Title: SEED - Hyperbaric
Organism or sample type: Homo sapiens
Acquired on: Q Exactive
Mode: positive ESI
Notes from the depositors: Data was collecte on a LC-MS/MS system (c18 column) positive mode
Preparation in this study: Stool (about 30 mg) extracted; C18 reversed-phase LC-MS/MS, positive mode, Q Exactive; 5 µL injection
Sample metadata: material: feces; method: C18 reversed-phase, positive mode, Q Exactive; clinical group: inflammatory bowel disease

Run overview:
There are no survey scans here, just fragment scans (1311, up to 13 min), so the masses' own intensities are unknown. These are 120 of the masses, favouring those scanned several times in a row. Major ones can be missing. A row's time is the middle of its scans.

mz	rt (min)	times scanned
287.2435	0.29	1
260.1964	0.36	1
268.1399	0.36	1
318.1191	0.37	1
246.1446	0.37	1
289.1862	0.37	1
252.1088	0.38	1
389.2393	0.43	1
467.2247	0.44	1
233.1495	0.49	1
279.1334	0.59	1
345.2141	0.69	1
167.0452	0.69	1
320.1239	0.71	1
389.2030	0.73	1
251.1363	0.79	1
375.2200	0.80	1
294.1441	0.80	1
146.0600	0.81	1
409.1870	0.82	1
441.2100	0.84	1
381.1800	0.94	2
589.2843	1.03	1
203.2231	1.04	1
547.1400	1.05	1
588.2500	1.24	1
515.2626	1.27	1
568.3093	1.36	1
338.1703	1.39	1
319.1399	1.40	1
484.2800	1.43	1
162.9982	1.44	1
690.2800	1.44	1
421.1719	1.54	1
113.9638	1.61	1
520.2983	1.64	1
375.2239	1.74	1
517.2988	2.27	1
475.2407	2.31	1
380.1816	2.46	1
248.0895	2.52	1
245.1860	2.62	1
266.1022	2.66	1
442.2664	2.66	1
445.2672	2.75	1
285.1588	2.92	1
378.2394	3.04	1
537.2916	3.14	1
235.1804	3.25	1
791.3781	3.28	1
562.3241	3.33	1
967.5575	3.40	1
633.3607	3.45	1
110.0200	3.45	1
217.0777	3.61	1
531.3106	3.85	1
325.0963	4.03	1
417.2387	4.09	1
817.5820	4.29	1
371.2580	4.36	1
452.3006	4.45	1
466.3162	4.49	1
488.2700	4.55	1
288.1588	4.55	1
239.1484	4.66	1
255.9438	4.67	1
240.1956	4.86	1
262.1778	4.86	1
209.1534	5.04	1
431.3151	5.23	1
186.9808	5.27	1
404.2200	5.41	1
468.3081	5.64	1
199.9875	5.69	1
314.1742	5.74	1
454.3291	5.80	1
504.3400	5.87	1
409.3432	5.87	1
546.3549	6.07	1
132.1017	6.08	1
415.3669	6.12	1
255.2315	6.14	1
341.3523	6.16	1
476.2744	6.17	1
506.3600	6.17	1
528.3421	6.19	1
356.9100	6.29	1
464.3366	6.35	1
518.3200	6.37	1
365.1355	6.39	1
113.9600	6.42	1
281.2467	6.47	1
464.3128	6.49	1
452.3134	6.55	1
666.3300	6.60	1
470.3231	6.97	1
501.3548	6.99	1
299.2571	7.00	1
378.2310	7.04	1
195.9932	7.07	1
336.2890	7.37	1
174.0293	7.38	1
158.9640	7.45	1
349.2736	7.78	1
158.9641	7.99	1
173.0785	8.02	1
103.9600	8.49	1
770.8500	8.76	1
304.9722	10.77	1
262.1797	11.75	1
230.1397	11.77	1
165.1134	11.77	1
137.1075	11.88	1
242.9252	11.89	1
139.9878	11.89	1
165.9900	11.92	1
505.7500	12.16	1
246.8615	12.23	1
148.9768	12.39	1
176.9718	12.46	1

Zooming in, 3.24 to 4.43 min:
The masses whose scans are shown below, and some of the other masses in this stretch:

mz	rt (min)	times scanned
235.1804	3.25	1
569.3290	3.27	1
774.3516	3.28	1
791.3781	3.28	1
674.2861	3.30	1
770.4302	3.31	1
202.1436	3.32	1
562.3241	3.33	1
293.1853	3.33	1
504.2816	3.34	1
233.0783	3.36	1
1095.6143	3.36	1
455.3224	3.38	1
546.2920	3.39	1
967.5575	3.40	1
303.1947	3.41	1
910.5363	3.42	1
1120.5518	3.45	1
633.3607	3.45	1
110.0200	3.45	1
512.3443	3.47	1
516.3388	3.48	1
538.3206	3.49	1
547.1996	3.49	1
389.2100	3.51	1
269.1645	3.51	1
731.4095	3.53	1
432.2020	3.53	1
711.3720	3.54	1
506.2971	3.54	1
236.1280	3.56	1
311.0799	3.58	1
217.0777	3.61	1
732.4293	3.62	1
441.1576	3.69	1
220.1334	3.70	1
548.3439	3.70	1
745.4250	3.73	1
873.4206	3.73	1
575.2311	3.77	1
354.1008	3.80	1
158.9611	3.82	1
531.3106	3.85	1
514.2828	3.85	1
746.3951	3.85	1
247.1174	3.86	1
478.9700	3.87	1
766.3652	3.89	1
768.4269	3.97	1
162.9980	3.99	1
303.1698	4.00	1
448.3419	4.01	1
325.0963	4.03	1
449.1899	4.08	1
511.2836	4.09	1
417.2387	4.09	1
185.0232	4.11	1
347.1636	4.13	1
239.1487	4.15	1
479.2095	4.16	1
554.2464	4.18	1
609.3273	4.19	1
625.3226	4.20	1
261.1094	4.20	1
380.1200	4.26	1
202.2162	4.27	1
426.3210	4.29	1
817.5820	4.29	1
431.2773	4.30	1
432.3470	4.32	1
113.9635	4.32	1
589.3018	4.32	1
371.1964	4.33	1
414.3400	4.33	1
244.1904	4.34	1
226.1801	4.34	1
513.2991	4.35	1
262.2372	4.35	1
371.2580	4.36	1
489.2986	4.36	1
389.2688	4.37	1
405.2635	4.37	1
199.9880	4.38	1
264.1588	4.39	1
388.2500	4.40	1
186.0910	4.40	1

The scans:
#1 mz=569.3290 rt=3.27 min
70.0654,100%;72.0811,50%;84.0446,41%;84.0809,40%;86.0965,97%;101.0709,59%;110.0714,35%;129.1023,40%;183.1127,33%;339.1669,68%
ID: C26H45N6O8+; most likely C26H44N6O8 as [M+H]+. No structure assigned.
Assigned peaks: 70.0654 C4H8N+ | 72.0811 C4H10N+ | 84.0446 C4H6NO+ | 84.0809 C5H10N+ | 86.0965 C5H12N+ | 101.0709 C4H9N2O+ | 110.0714 C5H8N3+ | 129.1023 C6H13N2O+ | 183.1127 C9H15N2O2+ | 339.1669 C15H23N4O5+
Candidates for C26H44N6O8 [M+H]+, with the chance of each: CCC(C)C(NC(=O)C(CCC(N)=O)NC(=O)C(NC(=O)C1CCC(=O)N1)C(C)C)C(=O)NC(C(=O)O)C(C)C (in silico), p=0.06 | CC(C)CC(NC(=O)C(CCC(N)=O)NC(=O)C(NC(=O)C1CCC(=O)N1)C(C)C)C(=O)NC(C(=O)O)C(C)C (in silico), p=0.05 | something else, p=0.89

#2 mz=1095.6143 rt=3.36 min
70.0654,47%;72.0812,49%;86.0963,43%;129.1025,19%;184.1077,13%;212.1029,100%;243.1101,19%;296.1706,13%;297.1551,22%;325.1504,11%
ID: Tentative composition C48H83N14O15+.
Assigned peaks: 70.0654 C4H8N+ | 72.0812 C4H10N+ | 86.0963 C5H12N+ | 129.1025 C6H13N2O+ | 184.1077 C8H14N3O2+ | 212.1029 C9H14N3O3+ | 243.1101 C10H11N8+

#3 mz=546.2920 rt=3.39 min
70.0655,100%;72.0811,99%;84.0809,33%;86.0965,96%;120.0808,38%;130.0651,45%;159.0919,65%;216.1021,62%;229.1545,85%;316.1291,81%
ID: Tentative composition C27H40N5O7+.
Assigned peaks: 70.0655 C4H8N+ | 72.0811 C4H10N+ | 84.0809 C5H10N+ | 86.0965 C5H12N+ | 120.0808 C8H10N+ | 130.0651 C9H8N+ | 159.0919 C10H11N2+ | 216.1021 C13H14NO2+ | 229.1545 C11H21N2O3+ | 316.1291 C16H18N3O4+
Candidates for C27H39N5O7 [M+H]+, with the chance of each: CCC(C)C(NC(=O)CCC(=O)O)C(=O)NC(C(=O)NC(Cc1c[nH]c2ccccc12)C(=O)NO)C(C)CC, p=0.06 | CC(C)CC(NC(=O)C(Cc1c[nH]c2ccccc12)NC(=O)C(CCC(=O)O)NC(=O)C(N)C(C)C)C(=O)O (in silico), p=0.04 | something else, p=0.90

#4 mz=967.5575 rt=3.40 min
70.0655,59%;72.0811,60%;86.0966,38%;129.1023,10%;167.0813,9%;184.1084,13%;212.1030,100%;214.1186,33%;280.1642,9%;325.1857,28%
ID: Tentative composition C43H75N12O13+.
Assigned peaks: 70.0655 C4H8N+ | 72.0811 C4H10N+ | 86.0966 C5H12N+ | 129.1023 C6H13N2O+ | 167.0813 C8H11N2O2+ | 184.1084 C8H14N3O2+ | 212.1030 C9H14N3O3+ | 214.1186 C9H16N3O3+

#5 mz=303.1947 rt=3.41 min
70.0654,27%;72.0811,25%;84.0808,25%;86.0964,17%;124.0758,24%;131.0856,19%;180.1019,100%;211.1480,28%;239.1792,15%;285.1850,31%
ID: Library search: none. No formula scored well. Losses from the precursor: H2O to 285.1850, CH2O2 + H2O to 239.1792. Low-mass fragments fit 131.0856 C10H11+, 124.0758 C7H10NO+, 86.0964 C5H12N+, 84.0808 C5H10N+, 72.0811 C4H10N+, 70.0654 C4H8N+.

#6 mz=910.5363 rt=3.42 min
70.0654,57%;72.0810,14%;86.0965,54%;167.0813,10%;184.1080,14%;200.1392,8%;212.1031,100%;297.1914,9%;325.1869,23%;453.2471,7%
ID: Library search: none. No formula scored well. Low-mass fragments fit 86.0965 C5H12N+, 72.0810 C4H10N+, 70.0654 C4H8N+.

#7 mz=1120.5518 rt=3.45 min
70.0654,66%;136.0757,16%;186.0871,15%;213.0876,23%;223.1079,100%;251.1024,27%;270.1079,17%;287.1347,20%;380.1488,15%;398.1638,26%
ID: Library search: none. No formula scored well. Low-mass fragments fit 136.0757 C8H10NO+, 70.0654 C4H8N+.

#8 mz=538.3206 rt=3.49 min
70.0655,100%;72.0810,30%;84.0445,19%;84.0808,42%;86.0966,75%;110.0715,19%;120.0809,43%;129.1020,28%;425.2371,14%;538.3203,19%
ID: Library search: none. No formula scored well. Low-mass fragments fit 120.0809 C8H10N+, 86.0966 C5H12N+, 84.0808 C5H10N+, 84.0445 C4H6NO+, 72.0810 C4H10N+, 70.0655 C4H8N+.

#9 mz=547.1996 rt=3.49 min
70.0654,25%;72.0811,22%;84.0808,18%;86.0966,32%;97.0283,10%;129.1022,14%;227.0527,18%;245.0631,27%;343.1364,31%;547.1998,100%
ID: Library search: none. Tentative formulas, best first: C20H31N6O12+, score 0.08. Low-mass fragments fit 129.1022 C6H13N2O+, 97.0283 C5H5O2+, 86.0966 C5H12N+, 84.0808 C5H10N+, 72.0811 C4H10N+, 70.0654 C4H8N+.

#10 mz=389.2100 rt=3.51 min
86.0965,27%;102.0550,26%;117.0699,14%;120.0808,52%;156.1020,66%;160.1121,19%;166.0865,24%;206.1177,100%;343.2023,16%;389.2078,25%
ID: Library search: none. Tentative formulas, best first: C18H33N2O5S+, score 0.57. Top candidate: [M+H]+ of C18H32N2O5S. Assuming C18H33N2O5S+: peaks explained: 206.1177 C12H16NO2+, 166.0865 C9H12NO2+, 160.1121 C11H14N+, 156.1020 C8H14NO2+, 120.0808 C8H10N+, 117.0699 C9H9+, 102.0550 C4H8NO2+, 86.0965 C5H12N+.

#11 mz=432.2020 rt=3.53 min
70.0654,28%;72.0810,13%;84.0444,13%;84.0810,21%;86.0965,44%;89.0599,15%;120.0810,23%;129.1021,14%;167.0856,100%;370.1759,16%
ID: Tentative composition C23H30NO7+.
Assigned peaks: 70.0654 C4H8N+ | 72.0810 C4H10N+ | 84.0444 C4H6NO+ | 84.0810 C5H10N+ | 86.0965 C5H12N+ | 89.0599 C4H9O2+ | 120.0810 C8H10N+ | 167.0856 C13H11+ | 370.1759 C22H26O5+•

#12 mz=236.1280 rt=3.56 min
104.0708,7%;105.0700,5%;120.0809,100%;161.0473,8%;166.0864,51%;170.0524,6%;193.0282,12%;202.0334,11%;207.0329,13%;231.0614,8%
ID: Tentatively Phe-C4:0, CCCC(=O)NC(Cc1ccccc1)C(=O)O (C13H17NO3, [M+H]+).
Assigned peaks: 104.0708 C4H10NO2+ | 105.0700 C8H9+ | 120.0809 C8H10N+ | 166.0864 C9H12NO2+
Candidates for C13H17NO3 [M+H]+, with the chance of each: Phe-C4:0, CCCC(=O)NC(Cc1ccccc1)C(=O)O, p=0.50 | 2-(2-methylpropanoylamino)-3-phenylpropanoic acid, CC(C)C(=O)NC(Cc1ccccc1)C(=O)O, p=0.18 | something else, p=0.32

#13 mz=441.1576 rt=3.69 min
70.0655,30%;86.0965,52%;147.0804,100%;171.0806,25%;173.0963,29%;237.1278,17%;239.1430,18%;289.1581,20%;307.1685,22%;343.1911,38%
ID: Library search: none. No formula scored well. Low-mass fragments fit 86.0965 C5H12N+, 70.0655 C4H8N+.

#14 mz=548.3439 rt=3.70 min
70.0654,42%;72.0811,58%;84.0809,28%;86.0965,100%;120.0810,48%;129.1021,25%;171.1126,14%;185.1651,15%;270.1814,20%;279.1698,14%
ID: C28H46N5O6+; most likely C28H45N5O6 as [M+H]+. No structure assigned.
Assigned peaks: 70.0654 C4H8N+ | 72.0811 C4H10N+ | 84.0809 C5H10N+ | 86.0965 C5H12N+ | 120.0810 C8H10N+ | 129.1021 C6H13N2O+ | 171.1126 C8H15N2O2+ | 185.1651 C10H21N2O+ | 270.1814 C13H24N3O3+ | 279.1698 C15H23N2O3+

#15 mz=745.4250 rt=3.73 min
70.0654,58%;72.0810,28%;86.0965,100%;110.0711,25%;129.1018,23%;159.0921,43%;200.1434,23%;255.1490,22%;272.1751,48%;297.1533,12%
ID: Tentative composition C36H57N8O9+.
Assigned peaks: 70.0654 C4H8N+ | 72.0810 C4H10N+ | 86.0965 C5H12N+ | 110.0711 C5H8N3+ | 129.1018 C6H13N2O+ | 159.0921 C10H11N2+ | 200.1434 C14H18N+ | 255.1490 C16H19N2O+ | 272.1751 C16H22N3O+

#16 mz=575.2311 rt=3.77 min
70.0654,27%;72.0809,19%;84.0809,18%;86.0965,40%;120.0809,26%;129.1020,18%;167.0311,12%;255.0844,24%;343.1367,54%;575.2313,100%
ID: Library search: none. No formula scored well. Low-mass fragments fit 120.0809 C8H10N+, 86.0965 C5H12N+, 84.0809 C5H10N+, 72.0809 C4H10N+, 70.0654 C4H8N+.

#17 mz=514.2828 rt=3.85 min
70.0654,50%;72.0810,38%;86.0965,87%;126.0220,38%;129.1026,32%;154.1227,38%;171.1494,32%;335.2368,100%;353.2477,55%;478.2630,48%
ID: C26H44NO7S+; most likely C26H43NO7S as [M+H]+. No structure assigned.
Assigned peaks: 70.0654 C4H8N+ | 72.0810 C4H10N+ | 86.0965 C5H12N+ | 126.0220 C2H8NO3S+ | 154.1227 C9H16NO+ | 335.2368 C24H31O+ | 353.2477 C24H33O2+ | 478.2630 C26H40NO5S+
Candidates for C26H43NO7S [M+H]+, with the chance of each: 7-oxo-taurodeoxycholate, CC(CCC(=O)NCCS(=O)(=O)O)C1CCC2C3C(=O)CC4CC(O)CCC4(C)C3CC(O)C12C, p=0.18 | CC(CCC(=O)NCCS(=O)(=O)O)C1CCC2C3C(=O)C(O)C4CC(O)CCC4(C)C3CCC12C (in silico), p=0.04 | CC(CCC(=O)NCCS(=O)(=O)O)C1CC(O)C2=C3CCC4CC(O)CCC4(C)C3CC(O)C21C (in silico), p=0.03 | something else, p=0.75

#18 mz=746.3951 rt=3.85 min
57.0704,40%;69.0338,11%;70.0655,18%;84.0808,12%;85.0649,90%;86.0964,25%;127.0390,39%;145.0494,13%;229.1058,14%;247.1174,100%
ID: Composition C36H60NO15+; not identified further.
Assigned peaks: 57.0704 C4H9+ | 69.0338 C4H5O+ | 85.0649 C5H9O+ | 127.0390 C6H7O3+ | 145.0494 C6H9O4+ | 247.1174 C11H19O6+

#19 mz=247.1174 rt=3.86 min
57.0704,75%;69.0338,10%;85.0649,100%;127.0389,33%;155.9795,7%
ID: Composition C11H19O6+; not identified further.
Assigned peaks: 57.0704 C4H9+ | 69.0338 C4H5O+ | 85.0649 C5H9O+ | 127.0389 C6H7O3+

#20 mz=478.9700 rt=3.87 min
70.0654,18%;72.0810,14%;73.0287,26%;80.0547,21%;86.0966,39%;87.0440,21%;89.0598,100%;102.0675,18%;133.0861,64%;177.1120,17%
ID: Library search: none. No formula scored well. Low-mass fragments fit 133.0861 C6H13O3+, 89.0598 C4H9O2+, 87.0440 C4H7O2+, 86.0966 C5H12N+, 73.0287 C3H5O2+, 72.0810 C4H10N+, 70.0654 C4H8N+.

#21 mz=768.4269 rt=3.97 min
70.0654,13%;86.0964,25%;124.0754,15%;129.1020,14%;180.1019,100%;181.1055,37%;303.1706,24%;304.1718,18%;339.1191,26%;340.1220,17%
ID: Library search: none. No formula scored well. Low-mass fragments fit 86.0964 C5H12N+, 70.0654 C4H8N+.

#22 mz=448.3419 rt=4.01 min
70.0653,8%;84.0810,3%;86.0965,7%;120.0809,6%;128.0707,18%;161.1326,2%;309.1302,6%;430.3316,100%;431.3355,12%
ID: Composition C27H46NO4+; not identified further.
Assigned peaks: 70.0653 C4H8N+ | 86.0965 C5H12N+ | 120.0809 C8H10N+ | 128.0707 C6H10NO2+ | 430.3316 C27H44NO3+

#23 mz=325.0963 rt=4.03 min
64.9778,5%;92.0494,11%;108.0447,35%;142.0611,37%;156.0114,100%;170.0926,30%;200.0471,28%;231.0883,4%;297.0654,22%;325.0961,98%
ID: C13H17N4O4S+; most likely C13H16N4O4S as [M+H]+. No structure assigned.
Assigned peaks: 92.0494 C6H6N+ | 108.0447 C6H6NO+ | 142.0611 C5H8N3O2+ | 156.0114 C6H6NO2S+ | 170.0926 C7H12N3O2+ | 297.0654 C11H13N4O4S+ | 325.0961 C13H17N4O4S+ (precursor)
Candidates for C13H16N4O4S [M+H]+, with the chance of each: CCOc1nc(NS(=O)(=O)c2ccc(N)cc2)cc(OC)n1 (in silico), p=0.09 | CCOc1cc(NS(=O)(=O)c2ccc(N)cc2)nc(OC)n1 (in silico), p=0.05 | CCOc1cc(OC)nc(NS(=O)(=O)c2ccc(N)cc2)n1 (in silico), p=0.03 | something else, p=0.83

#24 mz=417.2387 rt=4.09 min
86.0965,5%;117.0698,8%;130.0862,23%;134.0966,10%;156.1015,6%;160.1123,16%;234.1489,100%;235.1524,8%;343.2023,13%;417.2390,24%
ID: ramipril, C23H32N2O5, [M+H]+, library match (level 2). SMILES CCOC(=O)C(CCc1ccccc1)NC(C)C(=O)N1C(C(=O)O)CC2CCCC21.
Assigned peaks: 117.0698 C9H9+ | 130.0862 C6H12NO2+ | 134.0966 C9H12N+ | 156.1015 C8H14NO2+ | 160.1123 C11H14N+ | 234.1489 C14H20NO2+ | 343.2023 C20H27N2O3+ | 417.2390 C23H33N2O5+ (precursor)

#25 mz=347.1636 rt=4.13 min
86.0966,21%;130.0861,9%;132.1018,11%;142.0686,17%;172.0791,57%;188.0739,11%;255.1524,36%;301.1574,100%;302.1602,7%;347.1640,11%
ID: C15H27N2O5S+; most likely C15H26N2O5S as [M+H]+. No structure assigned.
Assigned peaks: 86.0966 C5H12N+ | 130.0861 C6H12NO2+ | 132.1018 C6H14NO2+ | 142.0686 C7H12NS+ | 172.0791 C8H14NOS+ | 188.0739 C8H14NO2S+ | 255.1524 C13H23N2OS+ | 301.1574 C14H25N2O3S+ | 347.1640 C15H27N2O5S+ (precursor)

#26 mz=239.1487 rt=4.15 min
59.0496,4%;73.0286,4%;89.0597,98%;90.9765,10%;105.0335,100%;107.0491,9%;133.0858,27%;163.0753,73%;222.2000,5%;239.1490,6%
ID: Tentatively pentaethylene glycol, OCCOCCOCCOCCOCCO (C10H22O6, [M+H]+).
Assigned peaks: 59.0496 C3H7O+ | 73.0286 C3H5O2+ | 89.0597 C4H9O2+ | 105.0335 C7H5O+ | 107.0491 C7H7O+ | 133.0858 C6H13O3+ | 239.1490 C10H23O6+ (precursor)
Candidates for C10H22O6 [M+H]+, with the chance of each: pentaethylene glycol, OCCOCCOCCOCCOCCO, p=0.52 | something else, p=0.48

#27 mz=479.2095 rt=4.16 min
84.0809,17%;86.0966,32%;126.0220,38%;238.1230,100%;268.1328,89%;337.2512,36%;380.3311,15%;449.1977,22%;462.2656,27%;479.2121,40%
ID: Tentative composition C28H32ClN2O3+.
Assigned peaks: 84.0809 C5H10N+ | 86.0966 C5H12N+ | 238.1230 C16H16NO+ | 268.1328 C17H18NO2+ | 449.1977 C27H30ClN2O2+ | 479.2121 C28H32ClN2O3+ (precursor)
Candidates for C28H31ClN2O3 [M+H]+, with the chance of each: CNC(=O)C(c1ccccc1)(c1ccccc1)C(O)CN1CCC(O)(c2ccc(Cl)cc2)CC1 (in silico), p=0.12 | CNC(=O)C(CCN1CCC(O)(c2ccc(Cl)cc2)CC1)(c1ccccc1)c1ccccc1O (in silico), p=0.03 | something else, p=0.85

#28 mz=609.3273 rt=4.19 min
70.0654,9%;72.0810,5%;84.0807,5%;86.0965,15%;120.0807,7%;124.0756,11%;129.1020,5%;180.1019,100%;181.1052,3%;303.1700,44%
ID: Tentative composition C33H45N4O7+.
Assigned peaks: 70.0654 C4H8N+ | 72.0810 C4H10N+ | 84.0807 C5H10N+ | 86.0965 C5H12N+ | 120.0807 C8H10N+ | 124.0756 C7H10NO+ | 129.1020 C6H13N2O+ | 180.1019 C10H14NO2+ | 303.1700 C17H23N2O3+

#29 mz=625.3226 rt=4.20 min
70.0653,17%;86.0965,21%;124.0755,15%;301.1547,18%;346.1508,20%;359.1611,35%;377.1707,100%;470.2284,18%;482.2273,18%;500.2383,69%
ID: C33H45N4O8+; most likely C33H44N4O8 as [M+H]+. No structure assigned.
Assigned peaks: 70.0653 C4H8N+ | 86.0965 C5H12N+ | 124.0755 C7H10NO+ | 301.1547 C17H21N2O3+ | 346.1508 C15H24NO8+ | 359.1611 C19H23N2O5+ | 377.1707 C19H25N2O6+ | 470.2284 C25H32N3O6+ | 482.2273 C26H32N3O6+ | 500.2383 C26H34N3O7+

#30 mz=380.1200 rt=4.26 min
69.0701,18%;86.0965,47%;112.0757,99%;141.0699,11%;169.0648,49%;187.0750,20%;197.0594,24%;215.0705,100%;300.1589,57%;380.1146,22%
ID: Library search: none. No formula scored well. Low-mass fragments fit 141.0699 C11H9+, 112.0757 C6H10NO+, 86.0965 C5H12N+, 69.0701 C5H9+.

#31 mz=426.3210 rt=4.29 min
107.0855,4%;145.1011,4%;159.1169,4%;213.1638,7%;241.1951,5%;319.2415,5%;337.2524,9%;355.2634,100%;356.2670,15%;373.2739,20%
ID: Putatively cholic acid (C24H40O5, [M+NH4]+): CC(CCC(=O)O)C1CCC2C3C(O)CC4CC(O)CCC4(C)C3CC(O)C12C.
Assigned peaks: 107.0855 C8H11+ | 145.1011 C11H13+ | 159.1169 C12H15+ | 213.1638 C16H21+ | 337.2524 C24H33O+ | 355.2634 C24H35O2+ | 373.2739 C24H37O3+

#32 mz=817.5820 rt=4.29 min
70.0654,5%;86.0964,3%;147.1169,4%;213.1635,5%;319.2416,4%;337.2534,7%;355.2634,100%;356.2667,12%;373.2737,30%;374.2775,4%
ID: Elutes with scan 31, and the two masses fit one molecule, C24H40O5, as [M+NH4]+ there and [2M+H]+ here. The ion is then C48H81O10+.
Assigned peaks: 213.1635 C16H21+ | 319.2416 C24H31+ | 337.2534 C24H33O+ | 355.2634 C24H35O2+ | 373.2737 C24H37O3+

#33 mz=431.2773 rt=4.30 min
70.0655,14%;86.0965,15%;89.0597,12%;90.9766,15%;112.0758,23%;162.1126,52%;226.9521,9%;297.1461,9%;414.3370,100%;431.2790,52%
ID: Elutes with scan 31, and the two masses fit one molecule, C24H40O5, as [M+NH4]+ there and [M+Na]+ here. Going by this scan only: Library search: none. No formula scored well. Low-mass fragments fit 162.1126 C7H16NO3+, 112.0758 C6H10NO+, 89.0597 C4H9O2+, 86.0965 C5H12N+, 70.0655 C4H8N+.

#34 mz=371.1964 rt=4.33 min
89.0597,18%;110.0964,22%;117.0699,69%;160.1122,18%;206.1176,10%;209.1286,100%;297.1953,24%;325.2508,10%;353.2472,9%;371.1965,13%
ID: Composition C21H27N2O4+; not identified further.
Assigned peaks: 110.0964 C7H12N+ | 117.0699 C9H9+ | 160.1122 C11H14N+ | 206.1176 C12H16NO2+ | 209.1286 C11H17N2O2+ | 297.1953 C19H25N2O+ | 371.1965 C21H27N2O4+ (precursor)

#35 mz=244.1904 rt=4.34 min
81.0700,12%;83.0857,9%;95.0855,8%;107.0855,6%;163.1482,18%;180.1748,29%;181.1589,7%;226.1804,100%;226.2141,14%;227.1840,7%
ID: C13H26NO3+; most likely C13H25NO3 as [M+H]+. No structure assigned.
Assigned peaks: 81.0700 C6H9+ | 83.0857 C6H11+ | 95.0855 C7H11+ | 107.0855 C8H11+ | 163.1482 C12H19+ | 180.1748 C12H22N+ | 181.1589 C12H21O+ | 226.1804 C13H24NO2+
Candidates for C13H25NO3 [M+H]+, with the chance of each: 13-amino-13-oxotridecanoic acid, NC(=O)CCCCCCCCCCCC(=O)O (in silico), p=0.21 | something else, p=0.79

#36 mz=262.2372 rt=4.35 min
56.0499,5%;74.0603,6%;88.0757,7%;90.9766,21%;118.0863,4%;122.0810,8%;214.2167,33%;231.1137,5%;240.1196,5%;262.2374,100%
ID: Composition C14H32NO3+; not identified further.
Assigned peaks: 56.0499 C3H6N+ | 74.0603 C3H8NO+ | 88.0757 C4H10NO+ | 118.0863 C5H12NO2+ | 122.0810 C4H12NO3+ | 214.2167 C13H28NO+ | 262.2374 C14H32NO3+ (precursor)
Candidates for C14H32NO3 [M]+, with the chance of each: CCCCCCCCCC[N+](O)(CCO)CCO (in silico), p=0.15 | something else, p=0.85

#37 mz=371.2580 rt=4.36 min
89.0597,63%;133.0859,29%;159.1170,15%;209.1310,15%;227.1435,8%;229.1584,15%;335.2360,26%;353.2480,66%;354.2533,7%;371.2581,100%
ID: C24H35O3+; most likely C24H38O5 as [M+H-2H2O]+. No structure assigned. Likely class: Steroids and steroid derivatives.
Assigned peaks: 159.1170 C12H15+ | 227.1435 C16H19O+ | 229.1584 C16H21O+ | 335.2360 C24H31O+ | 353.2480 C24H33O2+ | 371.2581 C24H35O3+ (precursor)

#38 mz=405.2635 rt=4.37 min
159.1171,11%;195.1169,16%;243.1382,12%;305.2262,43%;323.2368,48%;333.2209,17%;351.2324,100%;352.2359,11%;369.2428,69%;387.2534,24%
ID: Putatively 3a-7,12-diketo-cholanic-acid (C24H36O5, [M+H]+): OC(=O)CCC(C)C1CCC2C3C(=O)CC4CC(O)CCC4(C)C3CC(=O)C12C.
Assigned peaks: 159.1171 C12H15+ | 195.1169 C15H15+ | 243.1382 C16H19O2+ | 305.2262 C23H29+ | 323.2368 C23H31O+ | 333.2209 C24H29O+ | 351.2324 C24H31O2+ | 369.2428 C24H33O3+ | 387.2534 C24H35O4+

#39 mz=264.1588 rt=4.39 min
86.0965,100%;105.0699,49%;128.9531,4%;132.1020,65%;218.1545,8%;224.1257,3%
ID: C15H22NO3+; most likely C15H21NO3 as [M+H]+. No structure assigned. Likely class: Carboxylic acids and derivatives.
Assigned peaks: 86.0965 C5H12N+ | 105.0699 C8H9+ | 132.1020 C6H14NO2+ | 218.1545 C14H20NO+

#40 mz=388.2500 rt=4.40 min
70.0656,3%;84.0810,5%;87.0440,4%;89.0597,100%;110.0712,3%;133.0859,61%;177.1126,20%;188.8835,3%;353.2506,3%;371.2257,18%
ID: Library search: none. Tentative formulas, best first: C20H38NO4S+, score 0.37. Low-mass fragments fit 133.0859 C6H13O3+, 89.0597 C4H9O2+.

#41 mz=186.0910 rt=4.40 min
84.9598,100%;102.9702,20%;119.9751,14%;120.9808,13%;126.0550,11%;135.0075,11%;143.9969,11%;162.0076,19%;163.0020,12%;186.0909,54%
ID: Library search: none. No formula scored well.

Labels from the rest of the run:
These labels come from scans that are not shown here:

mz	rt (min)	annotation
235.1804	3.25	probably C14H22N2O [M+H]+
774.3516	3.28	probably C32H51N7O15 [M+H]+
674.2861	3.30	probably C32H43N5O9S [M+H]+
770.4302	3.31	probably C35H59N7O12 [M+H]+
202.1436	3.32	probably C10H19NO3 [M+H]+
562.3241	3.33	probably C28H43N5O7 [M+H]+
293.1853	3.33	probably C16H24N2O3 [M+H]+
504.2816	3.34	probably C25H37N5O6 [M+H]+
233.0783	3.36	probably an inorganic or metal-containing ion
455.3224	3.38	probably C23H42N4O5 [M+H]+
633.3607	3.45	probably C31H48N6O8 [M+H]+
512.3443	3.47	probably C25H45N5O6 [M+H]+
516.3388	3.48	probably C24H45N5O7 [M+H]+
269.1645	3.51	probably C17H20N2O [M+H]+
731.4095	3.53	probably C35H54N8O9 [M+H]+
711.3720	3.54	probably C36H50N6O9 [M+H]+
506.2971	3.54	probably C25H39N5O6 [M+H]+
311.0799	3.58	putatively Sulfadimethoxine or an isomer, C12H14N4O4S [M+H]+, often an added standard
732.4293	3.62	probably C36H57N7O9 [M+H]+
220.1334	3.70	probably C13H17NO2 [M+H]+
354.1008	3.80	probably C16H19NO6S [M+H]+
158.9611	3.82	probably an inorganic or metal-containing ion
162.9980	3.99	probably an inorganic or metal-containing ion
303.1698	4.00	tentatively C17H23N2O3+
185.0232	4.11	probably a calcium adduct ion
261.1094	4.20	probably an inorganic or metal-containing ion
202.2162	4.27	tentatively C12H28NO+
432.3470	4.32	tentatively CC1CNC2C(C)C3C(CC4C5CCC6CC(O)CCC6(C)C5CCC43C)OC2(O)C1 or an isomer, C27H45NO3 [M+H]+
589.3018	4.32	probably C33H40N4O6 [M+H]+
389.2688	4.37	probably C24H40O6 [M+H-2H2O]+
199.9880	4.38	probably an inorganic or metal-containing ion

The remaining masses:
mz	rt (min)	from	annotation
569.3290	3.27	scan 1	probably C26H44N6O8 [M+H]+
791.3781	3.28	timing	probably [M+NH4]+ of the molecule that gives 774.3516 (C32H51N7O15)
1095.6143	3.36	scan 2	tentatively C48H83N14O15+
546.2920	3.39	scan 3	tentatively C27H40N5O7+
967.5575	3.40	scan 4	tentatively C43H75N12O13+
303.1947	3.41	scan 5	not assigned
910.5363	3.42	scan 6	not assigned
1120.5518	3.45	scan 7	not assigned
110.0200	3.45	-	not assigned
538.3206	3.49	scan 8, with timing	probably [M+Na]+ of the molecule that gives 516.3388 (C24H45N5O7)
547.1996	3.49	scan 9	not assigned
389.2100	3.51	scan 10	not assigned
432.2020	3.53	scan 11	tentatively C23H30NO7+
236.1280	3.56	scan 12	tentatively Phe-C4:0, C13H17NO3 [M+H]+
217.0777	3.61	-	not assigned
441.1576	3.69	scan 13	not assigned
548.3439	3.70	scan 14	probably C28H45N5O6 [M+H]+
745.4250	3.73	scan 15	tentatively C36H57N8O9+
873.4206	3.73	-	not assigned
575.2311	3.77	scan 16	not assigned
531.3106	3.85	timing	probably [M+NH4]+ of the molecule that gives 514.2828 (C26H43NO7S)
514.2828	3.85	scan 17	probably C26H43NO7S [M+H]+
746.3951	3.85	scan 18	C36H60NO15+
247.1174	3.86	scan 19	C11H19O6+
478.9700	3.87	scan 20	not assigned
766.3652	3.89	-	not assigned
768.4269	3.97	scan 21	not assigned
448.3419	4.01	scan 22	C27H46NO4+
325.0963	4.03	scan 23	probably C13H16N4O4S [M+H]+
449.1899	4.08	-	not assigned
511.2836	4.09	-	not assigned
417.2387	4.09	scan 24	putatively ramipril, C23H32N2O5 [M+H]+
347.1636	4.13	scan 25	probably C15H26N2O5S [M+H]+
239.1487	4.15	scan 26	tentatively pentaethylene glycol, C10H22O6 [M+H]+, usually a lab contaminant
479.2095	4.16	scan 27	tentatively C28H32ClN2O3+
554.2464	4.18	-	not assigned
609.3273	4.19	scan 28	tentatively C33H45N4O7+
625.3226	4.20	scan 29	probably C33H44N4O8 [M+H]+
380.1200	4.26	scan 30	not assigned
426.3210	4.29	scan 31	putatively cholic acid, C24H40O5 [M+NH4]+
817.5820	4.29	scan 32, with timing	probably [2M+H]+ of the molecule that gives 426.3210 (putatively cholic acid)
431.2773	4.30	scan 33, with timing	probably [M+Na]+ of the molecule that gives 426.3210 (putatively cholic acid)
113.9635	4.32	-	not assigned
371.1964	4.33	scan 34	C21H27N2O4+
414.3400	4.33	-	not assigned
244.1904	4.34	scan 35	probably C13H25NO3 [M+H]+
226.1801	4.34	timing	probably [M+H-H2O]+ of the molecule that gives 244.1904 (C13H25NO3)
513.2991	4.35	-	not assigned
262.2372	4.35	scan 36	C14H32NO3+
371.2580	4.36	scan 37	probably C24H38O5 [M+H-2H2O]+
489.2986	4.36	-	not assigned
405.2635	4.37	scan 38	putatively 3a-7,12-diketo-cholanic-acid, C24H36O5 [M+H]+
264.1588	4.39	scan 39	probably C15H21NO3 [M+H]+
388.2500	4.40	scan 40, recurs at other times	not assigned (perhaps background, or a peak's tail)
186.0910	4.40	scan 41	not assigned

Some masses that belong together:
- At 3.28 min, 2 masses probably come from one molecule, C32H51N7O15: 774.3516 [M+H]+ and 791.3781 [M+NH4]+.
- At 3.48 min, 2 masses probably come from one molecule, C24H45N5O7: 516.3388 [M+H]+ and 538.3206 [M+Na]+.
- At 3.85 min, 2 masses probably come from one molecule, C26H43NO7S: 514.2828 [M+H]+ and 531.3106 [M+NH4]+.
- At 4.29 min, 3 masses probably come from one molecule, putatively cholic acid (C24H40O5): 426.3210 [M+NH4]+, 431.2773 [M+Na]+ and 817.5820 [2M+H]+.
- At 4.34 min, 2 masses probably come from one molecule, C13H25NO3: 244.1904 [M+H]+ and 226.1801 [M+H-H2O]+.